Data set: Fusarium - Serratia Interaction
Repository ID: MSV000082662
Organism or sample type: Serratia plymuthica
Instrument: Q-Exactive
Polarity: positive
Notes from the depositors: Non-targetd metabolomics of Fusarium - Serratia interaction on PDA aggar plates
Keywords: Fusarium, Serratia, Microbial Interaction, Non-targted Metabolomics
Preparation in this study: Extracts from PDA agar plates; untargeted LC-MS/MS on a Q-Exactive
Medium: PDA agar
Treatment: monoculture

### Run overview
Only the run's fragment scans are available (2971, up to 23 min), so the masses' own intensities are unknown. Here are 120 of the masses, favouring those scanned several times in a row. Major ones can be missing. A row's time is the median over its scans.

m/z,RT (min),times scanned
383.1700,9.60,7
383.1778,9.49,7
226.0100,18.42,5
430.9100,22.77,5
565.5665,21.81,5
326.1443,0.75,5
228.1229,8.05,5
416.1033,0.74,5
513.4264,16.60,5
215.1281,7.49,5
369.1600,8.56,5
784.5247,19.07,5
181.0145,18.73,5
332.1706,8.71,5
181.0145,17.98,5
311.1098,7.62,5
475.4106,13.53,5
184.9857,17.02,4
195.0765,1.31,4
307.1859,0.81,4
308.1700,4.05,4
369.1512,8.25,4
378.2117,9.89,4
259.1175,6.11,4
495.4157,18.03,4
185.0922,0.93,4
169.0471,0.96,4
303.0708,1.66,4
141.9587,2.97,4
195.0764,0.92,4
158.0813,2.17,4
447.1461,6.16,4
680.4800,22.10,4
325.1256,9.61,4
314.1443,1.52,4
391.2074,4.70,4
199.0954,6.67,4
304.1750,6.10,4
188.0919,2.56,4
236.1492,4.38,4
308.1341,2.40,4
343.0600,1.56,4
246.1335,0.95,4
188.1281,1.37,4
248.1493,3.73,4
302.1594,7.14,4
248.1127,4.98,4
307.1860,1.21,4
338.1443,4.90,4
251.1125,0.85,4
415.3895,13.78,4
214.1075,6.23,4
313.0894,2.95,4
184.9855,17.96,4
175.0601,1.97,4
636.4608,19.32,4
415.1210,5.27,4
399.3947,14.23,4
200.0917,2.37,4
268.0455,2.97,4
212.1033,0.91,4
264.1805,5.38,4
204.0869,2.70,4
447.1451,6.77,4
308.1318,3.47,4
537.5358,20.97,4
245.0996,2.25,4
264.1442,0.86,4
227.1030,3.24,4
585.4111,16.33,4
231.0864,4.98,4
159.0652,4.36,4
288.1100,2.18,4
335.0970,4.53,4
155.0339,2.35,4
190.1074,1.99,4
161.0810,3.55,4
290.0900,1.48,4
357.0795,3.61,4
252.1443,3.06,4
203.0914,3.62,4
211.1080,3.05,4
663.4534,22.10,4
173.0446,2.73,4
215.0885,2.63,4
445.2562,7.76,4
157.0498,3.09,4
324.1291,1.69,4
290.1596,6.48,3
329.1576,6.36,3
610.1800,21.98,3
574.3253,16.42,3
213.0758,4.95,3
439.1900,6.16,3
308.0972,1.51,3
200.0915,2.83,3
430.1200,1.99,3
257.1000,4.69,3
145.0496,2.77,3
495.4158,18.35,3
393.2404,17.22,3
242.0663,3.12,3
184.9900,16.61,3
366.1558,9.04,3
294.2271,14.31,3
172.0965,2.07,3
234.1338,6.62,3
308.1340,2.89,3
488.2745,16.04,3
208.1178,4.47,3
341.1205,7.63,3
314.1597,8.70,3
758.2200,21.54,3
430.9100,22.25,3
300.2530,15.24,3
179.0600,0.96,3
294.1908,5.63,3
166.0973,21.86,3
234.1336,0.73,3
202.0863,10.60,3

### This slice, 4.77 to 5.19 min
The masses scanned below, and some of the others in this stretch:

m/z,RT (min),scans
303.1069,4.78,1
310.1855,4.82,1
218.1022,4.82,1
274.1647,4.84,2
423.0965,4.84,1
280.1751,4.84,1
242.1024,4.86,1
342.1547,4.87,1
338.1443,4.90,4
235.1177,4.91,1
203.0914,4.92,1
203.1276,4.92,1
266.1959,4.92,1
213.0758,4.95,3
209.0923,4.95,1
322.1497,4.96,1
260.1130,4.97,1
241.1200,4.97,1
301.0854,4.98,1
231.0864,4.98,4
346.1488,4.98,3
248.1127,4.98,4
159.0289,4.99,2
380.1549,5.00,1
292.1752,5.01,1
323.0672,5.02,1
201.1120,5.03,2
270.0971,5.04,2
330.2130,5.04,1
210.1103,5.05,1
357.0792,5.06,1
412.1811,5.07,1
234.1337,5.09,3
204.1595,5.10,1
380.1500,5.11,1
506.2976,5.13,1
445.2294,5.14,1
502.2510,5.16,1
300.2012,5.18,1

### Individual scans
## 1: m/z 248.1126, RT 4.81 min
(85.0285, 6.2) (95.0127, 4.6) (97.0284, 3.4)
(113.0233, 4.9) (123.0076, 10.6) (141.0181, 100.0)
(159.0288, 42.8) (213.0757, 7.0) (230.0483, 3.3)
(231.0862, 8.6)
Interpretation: Ion C10H18NO6+, likely [M+NH4]+ of C10H14O6; structure open. Some main peaks are unassigned, so the spectrum may be mixed.

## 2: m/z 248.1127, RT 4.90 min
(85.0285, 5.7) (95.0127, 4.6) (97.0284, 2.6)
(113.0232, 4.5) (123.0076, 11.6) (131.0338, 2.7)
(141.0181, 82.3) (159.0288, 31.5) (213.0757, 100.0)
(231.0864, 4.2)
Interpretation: Ion C10H18NO6+, likely [M+NH4]+ of C10H14O6; structure open. Confidence 0.97.
Possible structures for C10H14O6 [M+NH4]+ (probability):
  CCC1(C)OC2OC3C(O)C(=O)OC3C2O1, p=22%
  CC(C)C1OCC(C2OC(=O)C(O)=C2O)O1, p=6%
  3,4-dihydroxy-2-(2-propyl-1,3-dioxolan-4-yl)-2H-furan-5-one, CCCC1OCC(C2OC(=O)C(O)=C2O)O1, p=5%
  CCC1(C)OCC(C2OC(=O)C(O)=C2O)O1, p=3%
  none of these, p=64%
Fragment ions:
  85.0285 C4H5O2+
  95.0127 C5H3O2+
  113.0232 C5H5O3+
  159.0288 C6H7O5+ (C4H11NO lost)
  213.0757 C10H13O5+ (H2O + NH3 lost)
  231.0864 C10H15O6+ (NH3 lost)

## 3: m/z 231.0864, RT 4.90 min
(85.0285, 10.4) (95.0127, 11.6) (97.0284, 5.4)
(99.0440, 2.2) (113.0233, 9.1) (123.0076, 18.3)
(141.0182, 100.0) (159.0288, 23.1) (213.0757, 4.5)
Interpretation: Comes out with scan 1, and together they fit one molecule, C10H14O6, as [M+NH4]+ there and [M+H]+ here. The ion is then C10H15O6+.
Fragment ions:
  85.0285 C4H5O2+
  95.0127 C5H3O2+
  97.0284 C5H5O2+
  113.0233 C5H5O3+
  141.0182 C6H5O4+ (C4H10O2 lost)
  159.0288 C6H7O5+ (C4H8O lost)
  213.0757 C10H13O5+ (H2O lost)

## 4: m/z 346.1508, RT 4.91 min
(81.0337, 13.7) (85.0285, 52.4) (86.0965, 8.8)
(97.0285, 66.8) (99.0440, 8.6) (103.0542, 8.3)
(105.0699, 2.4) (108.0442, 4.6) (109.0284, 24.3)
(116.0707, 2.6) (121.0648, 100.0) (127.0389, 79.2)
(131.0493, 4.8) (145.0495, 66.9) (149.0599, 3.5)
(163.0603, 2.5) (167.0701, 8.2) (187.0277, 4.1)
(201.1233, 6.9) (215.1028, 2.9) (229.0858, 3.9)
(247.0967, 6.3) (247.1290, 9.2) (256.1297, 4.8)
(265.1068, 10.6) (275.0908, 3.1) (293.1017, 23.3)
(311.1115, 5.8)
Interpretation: Ion C15H24NO8+, likely [M+NH4]+ of C15H20O8; structure open. Confidence 0.96.
Possible structures for C15H20O8 [M+NH4]+ (probability):
  3-phenyllactyl-glucose, O=C(OC1OC(CO)C(O)C(O)C1O)C(O)Cc1ccccc1, p=14%
  O=C(O)C(Cc1ccccc1)OC1OC(CO)C(O)C(O)C1O (in silico), p=6%
  O=C(O)C(COC1OC(CO)C(O)C(O)C1O)c1ccccc1, p=3%
  none of these, p=77%
Fragment ions:
  81.0337 C5H5O+
  85.0285 C4H5O2+
  97.0285 C5H5O2+
  99.0440 C5H7O2+
  103.0542 C8H7+
  109.0284 C6H5O2+
  121.0648 C8H9O+
  127.0389 C6H7O3+
  131.0493 C9H7O+
  145.0495 C6H9O4+
  167.0701 C9H11O3+
  247.0967 C14H15O4+
  265.1068 C14H17O5+
  293.1017 C15H17O6+ (2 H2O + NH3 lost)
  311.1115 C15H19O7+ (H2O + NH3 lost)

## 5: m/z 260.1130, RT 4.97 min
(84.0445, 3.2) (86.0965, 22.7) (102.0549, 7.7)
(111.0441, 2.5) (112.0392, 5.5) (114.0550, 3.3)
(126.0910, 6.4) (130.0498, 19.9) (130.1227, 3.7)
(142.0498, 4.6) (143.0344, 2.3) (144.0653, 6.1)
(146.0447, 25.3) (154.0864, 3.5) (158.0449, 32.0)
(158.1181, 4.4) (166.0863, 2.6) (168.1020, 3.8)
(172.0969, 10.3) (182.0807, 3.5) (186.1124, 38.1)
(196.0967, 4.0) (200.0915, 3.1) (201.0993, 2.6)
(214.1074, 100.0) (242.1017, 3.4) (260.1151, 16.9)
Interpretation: Ion C11H18NO6+, likely [M+H]+ of C11H17NO6; structure open. Confidence 0.97.
Possible structures for C11H17NO6 [M+H]+ (probability):
  CC(C)CC(C(=O)O)N1C(=O)COCC1C(=O)O (in silico), p=6%
  COC(=O)C1OC1C(=O)NC(CC(C)C)C(=O)O, p=4%
  none of these, p=90%
Fragment ions:
  86.0965 C5H12N+
  102.0549 C4H8NO2+
  112.0392 C5H6NO2+
  126.0910 C7H12NO+
  130.0498 C5H8NO3+
  142.0498 C6H8NO3+
  144.0653 C6H10NO3+
  146.0447 C5H8NO4+
  158.0449 C6H8NO4+
  158.1181 C8H16NO2+
  172.0969 C8H14NO3+ (C3H4O3 lost)
  186.1124 C9H16NO3+ (C2H2O3 lost)
  196.0967 C10H14NO3+ (CH2O2 + H2O lost)
  214.1074 C10H16NO4+ (CH2O2 lost)
  260.1151 C11H18NO6+ (precursor)

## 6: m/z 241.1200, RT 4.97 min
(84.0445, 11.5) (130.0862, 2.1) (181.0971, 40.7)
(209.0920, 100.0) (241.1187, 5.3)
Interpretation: Ion C11H17N2O4+, likely [M+H]+ of C11H16N2O4; structure open. Confidence 0.71.
Fragment ions:
  84.0445 C4H6NO+
  181.0971 C9H13N2O2+ (C2H4O2 lost)
  209.0920 C10H13N2O3+ (CH4O lost)
  241.1187 C11H17N2O4+ (precursor)

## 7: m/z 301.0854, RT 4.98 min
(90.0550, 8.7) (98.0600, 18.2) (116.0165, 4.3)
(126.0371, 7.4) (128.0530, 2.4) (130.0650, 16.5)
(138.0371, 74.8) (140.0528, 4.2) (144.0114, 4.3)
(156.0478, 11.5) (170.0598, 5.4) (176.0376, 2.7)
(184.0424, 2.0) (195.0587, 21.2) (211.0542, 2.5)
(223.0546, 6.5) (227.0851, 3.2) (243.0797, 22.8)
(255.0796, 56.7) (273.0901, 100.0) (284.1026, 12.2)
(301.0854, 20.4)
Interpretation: Ion C12H17N2O5S+, likely [M+H]+ of C12H16N2O5S; structure open. Confidence 0.85.
Fragment ions:
  90.0550 C3H8NO2+
  98.0600 C5H8NO+
  116.0165 C4H6NOS+
  126.0371 C6H8NS+
  130.0650 C9H8N+
  138.0371 C7H8NS+
  140.0528 C7H10NS+
  144.0114 C5H6NO2S+
  156.0478 C7H10NOS+
  170.0598 C11H8NO+
  195.0587 C9H11N2OS+
  223.0546 C10H11N2O2S+ (C2H6O3 lost)
  243.0797 C10H15N2O3S+ (C2H2O2 lost)
  255.0796 C11H15N2O3S+ (CH2O2 lost)
  273.0901 C11H17N2O4S+ (CO lost)
  301.0854 C12H17N2O5S+ (precursor)

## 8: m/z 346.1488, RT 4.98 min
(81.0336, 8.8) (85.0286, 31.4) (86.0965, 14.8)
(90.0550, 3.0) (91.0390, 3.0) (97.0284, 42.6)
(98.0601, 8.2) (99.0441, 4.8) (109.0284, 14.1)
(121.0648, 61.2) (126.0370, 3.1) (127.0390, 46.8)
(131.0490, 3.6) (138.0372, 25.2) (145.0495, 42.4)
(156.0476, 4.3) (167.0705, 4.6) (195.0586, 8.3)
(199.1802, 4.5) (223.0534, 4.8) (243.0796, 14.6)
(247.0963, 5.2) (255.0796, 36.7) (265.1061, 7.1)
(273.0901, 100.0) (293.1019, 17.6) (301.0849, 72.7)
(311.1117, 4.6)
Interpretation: Ion C15H24NO8+, likely [M+NH4]+ of C15H20O8; structure open. A better scan would help confirm this. Confidence 0.79.
Possible structures for C15H20O8 [M+NH4]+ (probability):
  3-phenyllactyl-glucose, O=C(OC1OC(CO)C(O)C(O)C1O)C(O)Cc1ccccc1, p=10%
  O=C(O)C(Cc1ccccc1)OC1OC(CO)C(O)C(O)C1O (in silico), p=4%
  none of these, p=86%
Fragment ions:
  81.0336 C5H5O+
  85.0286 C4H5O2+
  97.0284 C5H5O2+
  99.0441 C5H7O2+
  109.0284 C6H5O2+
  121.0648 C8H9O+
  127.0390 C6H7O3+
  145.0495 C6H9O4+
  167.0705 C9H11O3+
  247.0963 C14H15O4+
  265.1061 C14H17O5+
  293.1019 C15H17O6+ (2 H2O + NH3 lost)
  311.1117 C15H19O7+ (H2O + NH3 lost)

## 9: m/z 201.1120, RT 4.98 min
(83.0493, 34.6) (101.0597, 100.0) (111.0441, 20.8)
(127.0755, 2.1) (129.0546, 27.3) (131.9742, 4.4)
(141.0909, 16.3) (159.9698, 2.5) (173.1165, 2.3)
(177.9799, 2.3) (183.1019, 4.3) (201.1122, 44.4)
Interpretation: The ion is C10H17O4+. Confidence 0.99.
Fragment ions:
  83.0493 C5H7O+
  101.0597 C5H9O2+
  111.0441 C6H7O2+ (C4H10O2 lost)
  129.0546 C6H9O3+ (C4H8O lost)
  141.0909 C8H13O2+ (C2H4O2 lost)
  183.1019 C10H15O3+ (H2O lost)
  201.1122 C10H17O4+ (precursor)

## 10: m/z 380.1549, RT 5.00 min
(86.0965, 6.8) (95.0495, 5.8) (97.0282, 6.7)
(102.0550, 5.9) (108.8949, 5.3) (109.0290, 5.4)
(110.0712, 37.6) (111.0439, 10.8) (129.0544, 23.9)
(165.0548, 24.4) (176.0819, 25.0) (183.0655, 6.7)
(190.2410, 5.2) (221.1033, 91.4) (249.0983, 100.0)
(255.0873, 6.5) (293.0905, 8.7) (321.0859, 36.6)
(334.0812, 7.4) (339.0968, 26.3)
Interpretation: By mass alone: 110.0712 C5H8N3+, 109.0290 C6H5O2+, 102.0550 C4H8NO2+, 95.0495 C6H7O+, 86.0965 C5H12N+. Formula: undetermined. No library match.

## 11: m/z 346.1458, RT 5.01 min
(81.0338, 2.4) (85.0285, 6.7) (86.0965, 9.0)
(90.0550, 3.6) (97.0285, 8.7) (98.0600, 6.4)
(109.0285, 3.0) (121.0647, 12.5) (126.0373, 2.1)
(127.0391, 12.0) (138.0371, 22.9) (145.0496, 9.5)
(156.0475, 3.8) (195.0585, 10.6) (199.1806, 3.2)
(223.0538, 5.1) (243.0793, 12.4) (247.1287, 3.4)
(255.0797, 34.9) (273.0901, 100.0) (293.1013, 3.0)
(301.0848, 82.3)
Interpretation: By mass alone: 127.0391 C6H7O3+, 97.0285 C5H5O2+, 86.0965 C5H12N+, 85.0285 C4H5O2+. Formula: undetermined. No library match.

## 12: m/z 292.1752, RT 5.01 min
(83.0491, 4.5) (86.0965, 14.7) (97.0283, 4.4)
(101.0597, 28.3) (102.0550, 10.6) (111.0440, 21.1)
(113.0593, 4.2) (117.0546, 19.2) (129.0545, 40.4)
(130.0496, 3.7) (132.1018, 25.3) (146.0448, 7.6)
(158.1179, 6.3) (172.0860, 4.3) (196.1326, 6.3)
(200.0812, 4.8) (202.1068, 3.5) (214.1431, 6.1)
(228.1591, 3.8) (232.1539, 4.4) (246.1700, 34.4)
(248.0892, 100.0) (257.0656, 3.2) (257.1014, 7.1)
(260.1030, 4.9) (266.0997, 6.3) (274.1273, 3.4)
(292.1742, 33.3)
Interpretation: Ion formula probably C13H26NO6+. Confidence 0.55.
Fragment ions:
  83.0491 C5H7O+
  86.0965 C5H12N+
  97.0283 C5H5O2+
  101.0597 C5H9O2+
  102.0550 C4H8NO2+
  111.0440 C6H7O2+
  113.0593 C6H9O2+
  117.0546 C5H9O3+
  129.0545 C6H9O3+
  132.1018 C6H14NO2+
  146.0448 C5H8NO4+
  158.1179 C8H16NO2+
  196.1326 C11H18NO2+
  214.1431 C11H20NO3+ (C2H6O3 lost)
  232.1539 C11H22NO4+ (C2H4O2 lost)
  246.1700 C12H24NO4+ (CH2O2 lost)
  292.1742 C13H26NO6+ (precursor)

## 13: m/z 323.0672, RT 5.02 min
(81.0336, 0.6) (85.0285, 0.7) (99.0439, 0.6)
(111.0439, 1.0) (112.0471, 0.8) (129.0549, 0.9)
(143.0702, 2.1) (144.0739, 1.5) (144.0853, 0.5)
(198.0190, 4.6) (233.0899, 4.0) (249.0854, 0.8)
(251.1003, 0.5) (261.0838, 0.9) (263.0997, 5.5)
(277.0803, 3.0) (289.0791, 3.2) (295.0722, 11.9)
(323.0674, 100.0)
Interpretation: Comes out with scan 7, and the two masses fit one molecule, C12H16N2O5S, as [M+H]+ there and [M+Na]+ here. The ion is then C12H16N2NaO5S+.
Fragment ions:
  81.0336 C5H5O+
  85.0285 C4H5O2+
  99.0439 C5H7O2+
  111.0439 C6H7O2+
  129.0549 C6H9O3+
  143.0702 C7H11O3+
  198.0190 C6H9NNaO3S+
  233.0899 C10H14N2NaO3+ (C2H2O2S lost)
  249.0854 C10H14N2NaO4+ (C2H2OS lost)
  251.1003 C10H16N2NaO4+ (C2OS lost)
  261.0838 C11H14N2NaO4+ (CH2OS lost)
  263.0997 C11H16N2NaO4+ (COS lost)
  277.0803 C11H14N2NaO5+ (CH2S lost)
  289.0791 C12H14N2NaO5+ (H2S lost)
  295.0722 C11H16N2NaO4S+ (CO lost)
  323.0674 C12H16N2NaO5S+ (precursor)

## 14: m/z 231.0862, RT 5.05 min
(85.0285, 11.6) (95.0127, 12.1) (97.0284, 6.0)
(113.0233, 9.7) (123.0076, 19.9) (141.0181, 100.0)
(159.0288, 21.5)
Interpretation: This mass peaks at the same time as that of scan 1, and together they fit one molecule, C10H14O6, as [M+NH4]+ there and [M+H]+ here. The ion is then C10H15O6+.
Fragment ions:
  85.0285 C4H5O2+
  95.0127 C5H3O2+
  97.0284 C5H5O2+
  113.0233 C5H5O3+
  141.0181 C6H5O4+ (C4H10O2 lost)
  159.0288 C6H7O5+ (C4H8O lost)

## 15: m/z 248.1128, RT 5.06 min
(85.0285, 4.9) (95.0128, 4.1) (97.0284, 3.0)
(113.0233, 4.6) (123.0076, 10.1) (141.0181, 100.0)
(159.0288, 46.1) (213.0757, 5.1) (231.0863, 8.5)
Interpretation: Ion C10H18NO6+, likely [M+NH4]+ of C10H14O6; structure open. Some main peaks are unassigned, so the spectrum may be mixed.

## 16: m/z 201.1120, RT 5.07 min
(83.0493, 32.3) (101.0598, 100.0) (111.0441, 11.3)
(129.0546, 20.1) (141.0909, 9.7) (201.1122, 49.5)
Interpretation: The ion is C10H17O4+. Confidence 1.00.
Fragment ions:
  83.0493 C5H7O+
  101.0598 C5H9O2+
  111.0441 C6H7O2+ (C4H10O2 lost)
  129.0546 C6H9O3+ (C4H8O lost)
  141.0909 C8H13O2+ (C2H4O2 lost)
  201.1122 C10H17O4+ (precursor)

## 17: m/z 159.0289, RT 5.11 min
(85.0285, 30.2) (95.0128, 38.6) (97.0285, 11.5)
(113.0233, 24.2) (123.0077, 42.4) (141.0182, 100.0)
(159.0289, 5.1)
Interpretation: The ion is C6H7O5+. Confidence 1.00.
Fragment ions:
  85.0285 C4H5O2+ (C2H2O3 lost)
  95.0128 C5H3O2+ (CH2O2 + H2O lost)
  97.0285 C5H5O2+ (CH2O3 lost)
  113.0233 C5H5O3+ (CH2O2 lost)
  141.0182 C6H5O4+ (H2O lost)
  159.0289 C6H7O5+ (precursor)

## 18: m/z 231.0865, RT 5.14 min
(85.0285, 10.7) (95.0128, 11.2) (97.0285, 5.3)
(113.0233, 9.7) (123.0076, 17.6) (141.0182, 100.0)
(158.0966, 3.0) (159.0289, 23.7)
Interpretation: This mass peaks at the same time as that of scan 1, and the two masses fit one molecule, C10H14O6, as [M+NH4]+ there and [M+H]+ here. So this ion is probably C10H15O6+.
Fragment ions:
  85.0285 C4H5O2+
  95.0128 C5H3O2+
  97.0285 C5H5O2+
  113.0233 C5H5O3+
  141.0182 C6H5O4+ (C4H10O2 lost)
  159.0289 C6H7O5+ (C4H8O lost)

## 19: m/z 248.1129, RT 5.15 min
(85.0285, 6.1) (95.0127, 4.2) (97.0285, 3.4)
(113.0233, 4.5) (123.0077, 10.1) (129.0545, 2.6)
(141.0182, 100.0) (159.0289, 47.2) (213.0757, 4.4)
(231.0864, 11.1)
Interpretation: Ion C10H18NO6+, likely [M+NH4]+ of C10H14O6; structure open. Some main peaks are unassigned, so the spectrum may be mixed.

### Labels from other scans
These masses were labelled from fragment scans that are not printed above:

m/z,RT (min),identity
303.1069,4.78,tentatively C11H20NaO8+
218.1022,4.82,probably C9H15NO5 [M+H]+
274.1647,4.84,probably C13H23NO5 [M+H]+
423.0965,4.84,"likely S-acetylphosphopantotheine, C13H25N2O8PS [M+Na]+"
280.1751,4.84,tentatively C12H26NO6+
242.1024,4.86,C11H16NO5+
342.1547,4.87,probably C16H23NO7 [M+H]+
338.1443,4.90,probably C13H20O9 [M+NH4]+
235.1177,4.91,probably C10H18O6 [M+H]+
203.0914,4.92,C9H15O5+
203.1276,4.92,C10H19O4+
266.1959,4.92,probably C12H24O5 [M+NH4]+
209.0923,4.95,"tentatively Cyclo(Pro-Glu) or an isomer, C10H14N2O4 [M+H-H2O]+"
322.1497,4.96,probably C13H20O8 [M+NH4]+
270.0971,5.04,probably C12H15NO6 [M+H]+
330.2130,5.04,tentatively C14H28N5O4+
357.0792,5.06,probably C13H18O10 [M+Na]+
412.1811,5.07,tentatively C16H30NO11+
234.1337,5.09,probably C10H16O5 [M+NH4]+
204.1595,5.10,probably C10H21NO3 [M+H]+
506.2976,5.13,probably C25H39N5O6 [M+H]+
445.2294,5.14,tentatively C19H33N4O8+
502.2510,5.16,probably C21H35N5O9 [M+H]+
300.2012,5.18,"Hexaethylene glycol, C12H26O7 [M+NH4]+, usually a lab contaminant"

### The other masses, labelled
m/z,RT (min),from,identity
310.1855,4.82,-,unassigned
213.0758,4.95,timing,probably [M+H-H2O]+ of the molecule that gives 248.1127 (C10H14O6)
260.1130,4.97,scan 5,probably C11H17NO6 [M+H]+
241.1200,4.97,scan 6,probably C11H16N2O4 [M+H]+
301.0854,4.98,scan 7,probably C12H16N2O5S [M+H]+
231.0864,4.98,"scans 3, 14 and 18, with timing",probably [M+H]+ of the molecule that gives 248.1127 (C10H14O6)
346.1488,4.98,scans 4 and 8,probably C15H20O8 [M+NH4]+
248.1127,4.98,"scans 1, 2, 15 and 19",probably C10H14O6 [M+NH4]+ (the spectrum may be mixed)
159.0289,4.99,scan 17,C6H7O5+
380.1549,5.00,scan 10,unassigned
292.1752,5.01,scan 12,tentatively C13H26NO6+
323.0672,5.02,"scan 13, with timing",probably [M+Na]+ of the molecule that gives 301.0854 (C12H16N2O5S)
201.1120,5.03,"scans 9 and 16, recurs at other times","C10H17O4+ (perhaps background, or a peak's tail)"
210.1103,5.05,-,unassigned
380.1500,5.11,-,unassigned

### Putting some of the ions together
- At 4.98 min, 2 masses probably come from one molecule, C12H16N2O5S: 301.0854 [M+H]+ and 323.0672 [M+Na]+.
- At 4.98 min, 3 masses probably come from one molecule, C10H14O6: 248.1127 [M+NH4]+, 231.0864 [M+H]+ and 213.0758 [M+H-H2O]+.